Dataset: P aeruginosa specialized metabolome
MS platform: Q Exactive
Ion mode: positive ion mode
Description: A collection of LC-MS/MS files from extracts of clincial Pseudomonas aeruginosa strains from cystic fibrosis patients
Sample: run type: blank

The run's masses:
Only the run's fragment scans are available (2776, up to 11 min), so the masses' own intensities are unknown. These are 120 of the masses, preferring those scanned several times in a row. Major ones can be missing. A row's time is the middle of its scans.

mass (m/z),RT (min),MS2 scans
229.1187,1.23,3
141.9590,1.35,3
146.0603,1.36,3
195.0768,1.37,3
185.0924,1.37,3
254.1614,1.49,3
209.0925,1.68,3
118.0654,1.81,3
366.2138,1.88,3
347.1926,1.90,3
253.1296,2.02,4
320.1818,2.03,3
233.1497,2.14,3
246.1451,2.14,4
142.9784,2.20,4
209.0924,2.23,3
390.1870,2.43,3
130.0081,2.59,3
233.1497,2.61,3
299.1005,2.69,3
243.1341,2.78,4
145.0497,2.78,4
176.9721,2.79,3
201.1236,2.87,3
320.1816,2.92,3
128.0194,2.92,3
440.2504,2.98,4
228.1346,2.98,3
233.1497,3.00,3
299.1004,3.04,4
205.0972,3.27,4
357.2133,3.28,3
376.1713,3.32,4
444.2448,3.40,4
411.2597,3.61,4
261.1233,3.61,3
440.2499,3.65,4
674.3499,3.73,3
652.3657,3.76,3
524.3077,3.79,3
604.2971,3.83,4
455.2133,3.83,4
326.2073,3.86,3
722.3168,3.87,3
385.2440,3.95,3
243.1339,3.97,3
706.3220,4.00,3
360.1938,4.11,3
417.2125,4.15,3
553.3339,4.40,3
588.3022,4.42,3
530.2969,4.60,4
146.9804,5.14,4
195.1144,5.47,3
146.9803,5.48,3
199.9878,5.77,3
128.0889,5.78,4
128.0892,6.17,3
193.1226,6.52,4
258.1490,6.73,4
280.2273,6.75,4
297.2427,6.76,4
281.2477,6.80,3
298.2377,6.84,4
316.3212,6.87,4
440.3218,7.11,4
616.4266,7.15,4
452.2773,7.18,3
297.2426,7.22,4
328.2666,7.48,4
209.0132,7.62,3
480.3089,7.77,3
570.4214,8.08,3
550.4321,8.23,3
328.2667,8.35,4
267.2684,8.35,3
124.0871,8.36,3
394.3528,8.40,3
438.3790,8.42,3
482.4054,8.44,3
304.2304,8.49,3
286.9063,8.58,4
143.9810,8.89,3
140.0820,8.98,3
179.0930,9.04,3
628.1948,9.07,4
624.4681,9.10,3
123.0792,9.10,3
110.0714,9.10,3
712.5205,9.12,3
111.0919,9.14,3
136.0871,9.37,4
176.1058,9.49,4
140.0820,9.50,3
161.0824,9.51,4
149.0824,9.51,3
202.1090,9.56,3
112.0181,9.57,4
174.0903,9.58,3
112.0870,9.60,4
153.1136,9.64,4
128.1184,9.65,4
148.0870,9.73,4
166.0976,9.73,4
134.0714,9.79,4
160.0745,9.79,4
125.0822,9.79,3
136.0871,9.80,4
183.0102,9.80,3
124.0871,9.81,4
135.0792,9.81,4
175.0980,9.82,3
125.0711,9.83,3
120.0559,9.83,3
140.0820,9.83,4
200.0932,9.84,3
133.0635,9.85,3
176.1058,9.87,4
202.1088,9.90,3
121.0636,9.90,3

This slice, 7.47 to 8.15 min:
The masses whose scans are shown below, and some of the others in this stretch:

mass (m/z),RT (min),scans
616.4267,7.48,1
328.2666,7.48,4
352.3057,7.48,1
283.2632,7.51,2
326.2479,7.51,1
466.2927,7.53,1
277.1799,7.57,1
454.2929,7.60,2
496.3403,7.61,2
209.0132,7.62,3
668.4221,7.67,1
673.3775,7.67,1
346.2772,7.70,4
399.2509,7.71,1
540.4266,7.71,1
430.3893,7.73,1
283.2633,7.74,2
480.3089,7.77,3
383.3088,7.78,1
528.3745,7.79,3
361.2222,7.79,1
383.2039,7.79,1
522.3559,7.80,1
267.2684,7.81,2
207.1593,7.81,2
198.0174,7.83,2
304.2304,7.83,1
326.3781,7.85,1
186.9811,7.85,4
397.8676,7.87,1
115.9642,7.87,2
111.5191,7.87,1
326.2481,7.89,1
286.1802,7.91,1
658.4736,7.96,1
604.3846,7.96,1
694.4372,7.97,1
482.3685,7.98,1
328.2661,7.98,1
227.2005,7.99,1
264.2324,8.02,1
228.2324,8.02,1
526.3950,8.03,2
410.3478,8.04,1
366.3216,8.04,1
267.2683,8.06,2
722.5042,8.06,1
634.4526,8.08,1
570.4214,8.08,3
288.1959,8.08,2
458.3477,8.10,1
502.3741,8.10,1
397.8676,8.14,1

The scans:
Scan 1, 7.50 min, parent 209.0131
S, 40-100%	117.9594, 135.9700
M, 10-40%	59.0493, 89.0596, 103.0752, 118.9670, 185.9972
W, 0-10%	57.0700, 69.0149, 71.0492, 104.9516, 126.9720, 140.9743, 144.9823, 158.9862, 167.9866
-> Reads as inorganic or metal-containing ion.

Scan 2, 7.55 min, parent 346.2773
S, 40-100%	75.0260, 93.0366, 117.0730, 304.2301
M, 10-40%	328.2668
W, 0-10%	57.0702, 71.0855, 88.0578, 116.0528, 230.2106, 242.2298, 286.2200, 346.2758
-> Precursor loses H2O to 328.2668, C3H6 to 304.2301. Candidate ion formulas, none certain: C19H40NO2S+, score 0.58. The first would be C19H39NO2S as [M+H]+. Assuming C19H40NO2S+: assigned product ions: 328.2668 C19H38NOS+, 304.2301 C16H34NO2S+, 286.2200 C16H32NOS+, 117.0730 C6H13S+, 93.0366 C3H9OS+, 75.0260 C3H7S+, 57.0702 C4H9+.

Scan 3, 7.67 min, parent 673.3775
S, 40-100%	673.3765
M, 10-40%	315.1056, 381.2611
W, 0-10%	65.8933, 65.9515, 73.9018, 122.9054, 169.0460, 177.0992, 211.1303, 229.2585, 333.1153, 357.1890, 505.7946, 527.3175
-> [M+Na]+ of C32H58O13; a weak lead is Rha-Rha-C10-C10, CCCCCCCC(CC(=O)O)OC(=O)CC(CCCCCCC)OC1OC(C)C(O)C(O)C1OC1OC(C)C(O)C(O)C1O or something close to it. Likely class: Fatty Acyls.
Annotated peaks: 211.1303 C10H20NaO3+; 315.1056 C12H20NaO8+; 333.1153 C12H22NaO9+; 357.1890 C16H30NaO7+; 381.2611 C20H38NaO5+; 527.3175 C26H48NaO9+; 673.3765 C32H58NaO13+ (precursor)

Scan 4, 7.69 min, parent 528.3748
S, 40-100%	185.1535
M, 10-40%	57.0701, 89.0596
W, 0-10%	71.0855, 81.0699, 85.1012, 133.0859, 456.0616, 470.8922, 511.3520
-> [M+NH4]+ of C25H50O10; best candidate, uncertain: CCCCCCCCC(=O)OCCOCCOCCOCCOCCOCCOCCOCCO.
Annotated peaks: 57.0701 C4H9+; 71.0855 C5H11+; 89.0596 C4H9O2+; 133.0859 C6H13O3+; 185.1535 C11H21O2+
Ranked candidates for C25H50O10 [M+NH4]+: CCCCCCCCC(=O)OCCOCCOCCOCCOCCOCCOCCOCCO: 0.65; other: 0.35

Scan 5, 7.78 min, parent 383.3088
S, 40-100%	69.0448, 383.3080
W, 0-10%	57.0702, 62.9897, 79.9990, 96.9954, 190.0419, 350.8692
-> Low-mass fragments fit 69.0448 C3H5N2+, 57.0702 C4H9+. Candidate ion formulas, none certain: C22H43N2OS+, score 0.14.

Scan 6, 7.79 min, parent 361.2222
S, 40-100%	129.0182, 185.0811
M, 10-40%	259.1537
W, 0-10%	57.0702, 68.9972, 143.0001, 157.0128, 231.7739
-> [M+H]+ of C18H32O7, probably Tributyl citrate, CCCCOC(=O)CC(O)(CC(=O)OCCCC)C(=O)OCCCC.
Annotated peaks: 57.0702 C4H9+ (*CCCC); 68.9972 C3HO2+; 129.0182 C5H5O4+; 157.0128 C6H5O5+; 185.0811 C9H13O4+; 259.1537 C13H23O5+
Ranked candidates for C18H32O7 [M+H]+: Tributyl citrate, CCCCOC(=O)CC(O)(CC(=O)OCCCC)C(=O)OCCCC: 0.80; tris(2-methylpropyl) 2-hydroxypropane-1,2,3-tricarboxylate, CC(C)COC(=O)CC(O)(CC(=O)OCC(C)C)C(=O)OCC(C)C: 0.05; other: 0.15

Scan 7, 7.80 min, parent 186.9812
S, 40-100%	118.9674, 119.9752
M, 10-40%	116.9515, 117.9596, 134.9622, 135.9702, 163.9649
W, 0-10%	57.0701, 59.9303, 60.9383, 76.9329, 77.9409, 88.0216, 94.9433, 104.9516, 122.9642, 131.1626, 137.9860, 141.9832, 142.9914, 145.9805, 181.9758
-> Reads as inorganic or metal-containing ion.

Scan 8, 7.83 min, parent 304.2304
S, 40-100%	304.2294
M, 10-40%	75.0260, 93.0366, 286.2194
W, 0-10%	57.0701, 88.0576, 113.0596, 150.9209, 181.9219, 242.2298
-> Precursor loses H2O to 286.2194. Candidate ion formulas, none certain: C16H34NO2S+, score 0.59. The first would be C16H33NO2S as [M+H]+. Assuming C16H34NO2S+: assigned product ions: 286.2194 C16H32NOS+, 113.0596 C6H9O2+, 93.0366 C3H9OS+, 75.0260 C3H7S+, 57.0701 C4H9+.

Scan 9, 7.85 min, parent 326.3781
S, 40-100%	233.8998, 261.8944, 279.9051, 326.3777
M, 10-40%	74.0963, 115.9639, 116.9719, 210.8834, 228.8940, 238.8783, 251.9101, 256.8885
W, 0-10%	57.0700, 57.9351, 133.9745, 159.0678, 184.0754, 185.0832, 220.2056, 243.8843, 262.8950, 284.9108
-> Tentative composition C22H48N+. The call may need more than this one scan. Much of the strong signal is not assigned to this ion.

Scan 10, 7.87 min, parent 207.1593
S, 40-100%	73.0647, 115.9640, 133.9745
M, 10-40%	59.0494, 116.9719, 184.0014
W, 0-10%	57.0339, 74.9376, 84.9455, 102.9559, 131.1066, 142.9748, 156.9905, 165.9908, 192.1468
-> Ion C10H23O4+, likely [M+H]+ of C10H22O4; structure open. Much of the strong signal is not assigned to this ion.

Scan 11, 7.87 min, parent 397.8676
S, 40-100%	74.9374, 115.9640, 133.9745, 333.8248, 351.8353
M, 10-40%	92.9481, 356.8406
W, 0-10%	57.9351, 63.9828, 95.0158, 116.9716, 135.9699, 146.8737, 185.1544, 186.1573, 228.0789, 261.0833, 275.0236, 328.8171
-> Reads as inorganic or metal-containing ion.

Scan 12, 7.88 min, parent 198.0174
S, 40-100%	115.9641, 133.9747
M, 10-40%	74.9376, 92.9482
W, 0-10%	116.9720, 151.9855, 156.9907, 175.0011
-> Reads as inorganic or metal-containing ion.

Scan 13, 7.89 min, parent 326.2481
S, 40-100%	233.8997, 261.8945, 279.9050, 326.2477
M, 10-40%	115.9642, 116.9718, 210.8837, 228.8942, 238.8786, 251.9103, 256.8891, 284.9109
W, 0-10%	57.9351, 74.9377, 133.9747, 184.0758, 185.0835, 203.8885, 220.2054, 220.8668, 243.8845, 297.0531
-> Tentative composition C22H32NO+. The call may need more than this one scan. Much of the strong signal is not assigned to this ion.

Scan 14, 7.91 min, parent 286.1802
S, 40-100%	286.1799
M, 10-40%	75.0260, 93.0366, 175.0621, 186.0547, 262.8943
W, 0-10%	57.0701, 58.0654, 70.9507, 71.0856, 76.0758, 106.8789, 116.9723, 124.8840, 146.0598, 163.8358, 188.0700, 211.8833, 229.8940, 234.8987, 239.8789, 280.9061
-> The ion is C18H24NO2+. A better scan would help confirm this.

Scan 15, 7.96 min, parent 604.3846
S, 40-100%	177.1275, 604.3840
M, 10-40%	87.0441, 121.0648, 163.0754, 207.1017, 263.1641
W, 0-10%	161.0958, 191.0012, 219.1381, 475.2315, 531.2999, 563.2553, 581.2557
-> [M+NH4]+ of C34H50O8, probably Cc1cc(CCC(=O)OCCOCCOCCOC(=O)CCc2cc(C)c(O)c(C(C)(C)C)c2)cc(C(C)(C)C)c1O.
Annotated peaks: 87.0441 C4H7O2+; 121.0648 C8H9O+; 161.0958 C11H13O+; 163.0754 C10H11O2+; 177.1275 C12H17O+ (*Cc1cc(C)c(O)c(C(C)(C)C)c1); 207.1017 C12H15O3+; 219.1381 C14H19O2+ (*C(=O)CCc1cc(C)c(O)c(C(C)(C)C)c1); 263.1641 C16H23O3+ (*CCOC(=O)CCc1cc(C)c(O)c(C(C)(C)C)c1); 475.2315 C26H35O8+; 604.3840 C34H54NO8+ (precursor)
Ranked candidates for C34H50O8 [M+NH4]+: Cc1cc(CCC(=O)OCCOCCOCCOC(=O)CCc2cc(C)c(O)c(C(C)(C)C)c2)cc(C(C)(C)C)c1O: 0.82; other: 0.18

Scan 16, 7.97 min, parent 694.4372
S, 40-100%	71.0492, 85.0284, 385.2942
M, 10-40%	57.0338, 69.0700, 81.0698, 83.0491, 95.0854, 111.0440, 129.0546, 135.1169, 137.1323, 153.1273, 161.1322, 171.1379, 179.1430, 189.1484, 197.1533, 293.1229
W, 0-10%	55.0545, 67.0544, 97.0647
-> [M+NH4]+ of C34H60O13; a weak lead is CCCCCCC=CCC(CC(=O)O)OC(=O)CC(CCCCCCC)OC1OC(C)C(O)C(O)C1OC1OC(C)C(O)C(O)C1O or something close to it.
Annotated peaks: 55.0545 C4H7+; 57.0338 C3H5O+; 67.0544 C5H7+; 69.0700 C5H9+; 71.0492 C4H7O+; 81.0698 C6H9+; 83.0491 C5H7O+; 85.0284 C4H5O2+; 95.0854 C7H11+; 97.0647 C6H9O+; 111.0440 C6H7O2+; 129.0546 C6H9O3+; 135.1169 C10H15+; 137.1323 C10H17+; 153.1273 C10H17O+; 161.1322 C12H17+; 171.1379 C10H19O2+; 179.1430 C12H19O+; 189.1484 C10H21O3+; 197.1533 C12H21O2+; 293.1229 C12H21O8+; 385.2942 C22H41O5+
Ranked candidates for C34H60O13 [M+NH4]+: CCCCCCC=CCC(CC(=O)O)OC(=O)CC(CCCCCCC)OC1OC(C)C(O)C(O)C1OC1OC(C)C(O)C(O)C1O: 0.17; CCCCCC=CCCC(CC(=O)OC(CCCCCCC)CC(=O)O)OC1OC(C)C(O)C(O)C1OC1OC(C)C(O)C(O)C1O: 0.03; other: 0.80

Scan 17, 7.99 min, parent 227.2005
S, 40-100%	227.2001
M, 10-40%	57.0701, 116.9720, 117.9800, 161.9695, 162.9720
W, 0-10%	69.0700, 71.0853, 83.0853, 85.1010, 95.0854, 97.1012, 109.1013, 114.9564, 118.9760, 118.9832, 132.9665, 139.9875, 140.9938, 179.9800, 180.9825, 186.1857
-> Tentative composition C14H27O2+. May be an in-source fragment.

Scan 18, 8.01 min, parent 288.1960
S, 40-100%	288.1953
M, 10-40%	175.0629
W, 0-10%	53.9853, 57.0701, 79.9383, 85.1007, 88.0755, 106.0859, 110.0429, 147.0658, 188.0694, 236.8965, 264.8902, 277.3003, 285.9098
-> The ion is C18H26NO2+. A better scan would help confirm this.
Annotated peaks: 57.0701 C4H9+; 85.1007 C6H13+; 88.0755 C4H10NO+; 106.0859 C4H12NO2+; 175.0629 C10H9NO2+•; 288.1953 C18H26NO2+ (precursor)

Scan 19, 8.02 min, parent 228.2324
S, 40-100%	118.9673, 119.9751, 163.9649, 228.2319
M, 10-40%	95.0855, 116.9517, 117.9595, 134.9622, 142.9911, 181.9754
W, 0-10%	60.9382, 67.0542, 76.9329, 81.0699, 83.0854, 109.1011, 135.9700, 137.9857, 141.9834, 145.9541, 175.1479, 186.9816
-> Reads as inorganic or metal-containing ion.

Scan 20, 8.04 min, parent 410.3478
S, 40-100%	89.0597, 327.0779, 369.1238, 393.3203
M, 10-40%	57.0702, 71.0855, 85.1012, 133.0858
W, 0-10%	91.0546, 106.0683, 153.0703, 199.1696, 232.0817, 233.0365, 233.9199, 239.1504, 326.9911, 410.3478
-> [M+NH4]+ of C21H44O6; a weak lead is 2-[2-[2-[2-(2-undecoxyethoxy)ethoxy]ethoxy]ethoxy]ethanol, CCCCCCCCCCCOCCOCCOCCOCCOCCO or something close to it.
Annotated peaks: 57.0702 C4H9+; 71.0855 C5H11+; 85.1012 C6H13+; 199.1696 C12H23O2+; 393.3203 C21H45O6+ (loss of NH3); 410.3478 C21H48NO6+ (precursor)

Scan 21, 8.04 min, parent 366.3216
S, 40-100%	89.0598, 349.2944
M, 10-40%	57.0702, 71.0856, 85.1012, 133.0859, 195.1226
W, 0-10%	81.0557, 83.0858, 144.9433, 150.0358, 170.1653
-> Precursor loses NH3 to 349.2944. Low-mass fragments fit 170.1653 C9H20N3+, 133.0859 C6H13O3+, 89.0598 C4H9O2+, 85.1012 C6H13+, 83.0858 C6H11+, 71.0856 C5H11+, 57.0702 C4H9+. Commonly read as 89.0598 (polyethylene glycol unit), though other structures fit.

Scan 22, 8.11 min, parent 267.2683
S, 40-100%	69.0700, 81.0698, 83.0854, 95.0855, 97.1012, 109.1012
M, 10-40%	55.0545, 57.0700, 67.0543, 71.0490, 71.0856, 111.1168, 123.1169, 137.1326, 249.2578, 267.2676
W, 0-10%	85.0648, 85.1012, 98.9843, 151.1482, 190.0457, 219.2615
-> Tentatively the lipid FOH 18:2 (C18H34O, [M+H]+).
Annotated peaks: 55.0545 C4H7+; 57.0700 C4H9+; 67.0543 C5H7+; 69.0700 C5H9+; 71.0490 C4H7O+; 71.0856 C5H11+; 81.0698 C6H9+; 83.0854 C6H11+; 85.0648 C5H9O+; 85.1012 C6H13+; 95.0855 C7H11+; 97.1012 C7H13+; 109.1012 C8H13+; 111.1168 C8H15+; 123.1169 C9H15+; 137.1326 C10H17+; 151.1482 C11H19+; 249.2578 C18H33+ (loss of H2O); 267.2676 C18H35O+ (precursor)

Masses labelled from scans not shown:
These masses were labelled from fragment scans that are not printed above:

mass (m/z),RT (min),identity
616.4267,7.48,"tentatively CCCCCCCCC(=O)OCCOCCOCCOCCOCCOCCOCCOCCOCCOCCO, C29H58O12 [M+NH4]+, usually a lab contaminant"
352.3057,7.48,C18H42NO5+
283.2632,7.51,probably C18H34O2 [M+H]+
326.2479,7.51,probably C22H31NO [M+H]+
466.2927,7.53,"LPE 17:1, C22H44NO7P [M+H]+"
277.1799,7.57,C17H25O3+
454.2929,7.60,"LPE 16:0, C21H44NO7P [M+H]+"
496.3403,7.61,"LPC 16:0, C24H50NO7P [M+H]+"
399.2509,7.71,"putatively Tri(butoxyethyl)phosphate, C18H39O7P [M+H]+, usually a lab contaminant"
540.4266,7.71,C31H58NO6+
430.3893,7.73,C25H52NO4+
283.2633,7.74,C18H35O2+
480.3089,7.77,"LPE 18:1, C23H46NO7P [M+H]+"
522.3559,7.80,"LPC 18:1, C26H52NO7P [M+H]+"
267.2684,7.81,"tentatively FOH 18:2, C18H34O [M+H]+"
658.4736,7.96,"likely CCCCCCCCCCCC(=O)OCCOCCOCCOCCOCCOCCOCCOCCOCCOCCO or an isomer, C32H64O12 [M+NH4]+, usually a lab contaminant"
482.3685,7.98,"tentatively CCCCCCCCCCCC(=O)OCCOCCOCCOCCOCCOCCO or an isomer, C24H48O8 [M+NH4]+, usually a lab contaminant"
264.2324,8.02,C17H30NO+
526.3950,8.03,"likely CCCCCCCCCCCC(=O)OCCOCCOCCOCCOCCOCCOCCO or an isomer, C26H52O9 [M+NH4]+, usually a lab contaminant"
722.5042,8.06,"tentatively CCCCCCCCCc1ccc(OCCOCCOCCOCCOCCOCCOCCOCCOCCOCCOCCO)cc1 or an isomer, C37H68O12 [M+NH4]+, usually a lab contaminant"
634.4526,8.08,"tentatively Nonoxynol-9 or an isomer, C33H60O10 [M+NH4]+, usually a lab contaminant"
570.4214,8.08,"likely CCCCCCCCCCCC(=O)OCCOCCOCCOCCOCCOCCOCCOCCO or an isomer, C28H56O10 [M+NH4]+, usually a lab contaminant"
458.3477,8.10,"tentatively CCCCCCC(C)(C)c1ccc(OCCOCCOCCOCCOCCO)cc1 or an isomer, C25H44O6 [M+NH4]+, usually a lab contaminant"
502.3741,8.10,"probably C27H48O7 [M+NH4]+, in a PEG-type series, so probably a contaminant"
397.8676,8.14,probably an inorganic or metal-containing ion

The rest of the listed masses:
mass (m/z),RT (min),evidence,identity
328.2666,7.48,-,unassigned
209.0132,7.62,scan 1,probably an inorganic or metal-containing ion
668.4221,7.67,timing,probably [M+NH4]+ of the molecule that gives 673.3775 (tentatively Rha-Rha-C10-C10 or an isomer)
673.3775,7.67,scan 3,"tentatively Rha-Rha-C10-C10 or an isomer, C32H58O13 [M+Na]+"
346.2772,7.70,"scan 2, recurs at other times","unassigned (perhaps background, or a peak's tail)"
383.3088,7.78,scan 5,unassigned
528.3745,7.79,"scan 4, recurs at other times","tentatively CCCCCCCCC(=O)OCCOCCOCCOCCOCCOCCOCCOCCO, C25H50O10 [M+NH4]+, usually a lab contaminant (perhaps background, or a peak's tail)"
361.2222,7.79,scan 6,"likely Tributyl citrate, C18H32O7 [M+H]+, usually a lab contaminant"
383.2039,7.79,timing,"probably [M+Na]+ of the molecule that gives 361.2222 (likely Tributyl citrate), usually a lab contaminant"
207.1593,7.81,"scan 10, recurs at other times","probably C10H22O4 [M+H]+ (the spectrum may be mixed) (perhaps background, or a peak's tail)"
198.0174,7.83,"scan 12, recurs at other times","probably an inorganic or metal-containing ion (perhaps background, or a peak's tail)"
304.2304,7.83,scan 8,unassigned
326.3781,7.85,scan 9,tentatively C22H48N+ (the spectrum may be mixed)
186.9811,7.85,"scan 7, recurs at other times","probably an inorganic or metal-containing ion (perhaps background, or a peak's tail)"
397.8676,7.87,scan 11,probably an inorganic or metal-containing ion
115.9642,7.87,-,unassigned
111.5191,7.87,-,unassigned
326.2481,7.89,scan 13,tentatively C22H32NO+ (the spectrum may be mixed)
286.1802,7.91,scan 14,probably C18H24NO2+
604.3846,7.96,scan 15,"likely Cc1cc(CCC(=O)OCCOCCOCCOC(=O)CCc2cc(C)c(O)c(C(C)(C)C)c2)cc(C(C)(C)C)c1O, C34H50O8 [M+NH4]+, usually a lab contaminant"
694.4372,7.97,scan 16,"tentatively CCCCCCC=CCC(CC(=O)O)OC(=O)CC(CCCCCCC)OC1OC(C)C(O)C(O)C1OC1OC(C)C(O)C(O)C1O or an isomer, C34H60O13 [M+NH4]+"
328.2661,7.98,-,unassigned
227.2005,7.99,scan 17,tentatively C14H27O2+
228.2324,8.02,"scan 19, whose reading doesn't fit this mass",unassigned
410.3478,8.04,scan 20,"tentatively 2-[2-[2-[2-(2-undecoxyethoxy)ethoxy]ethoxy]ethoxy]ethanol or an isomer, C21H44O6 [M+NH4]+, usually a lab contaminant"
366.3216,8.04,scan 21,unassigned
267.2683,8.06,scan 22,"tentatively FOH 18:2, C18H34O [M+H]+"
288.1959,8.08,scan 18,probably C18H26NO2+

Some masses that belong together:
- At 7.67 min, 2 masses probably come from one molecule, tentatively Rha-Rha-C10-C10 or an isomer (C32H58O13): 673.3775 [M+Na]+ and 668.4221 [M+NH4]+.
- At 7.79 min, 2 masses probably come from one molecule, likely Tributyl citrate (C18H32O7), usually a lab contaminant: 361.2222 [M+H]+ and 383.2039 [M+Na]+.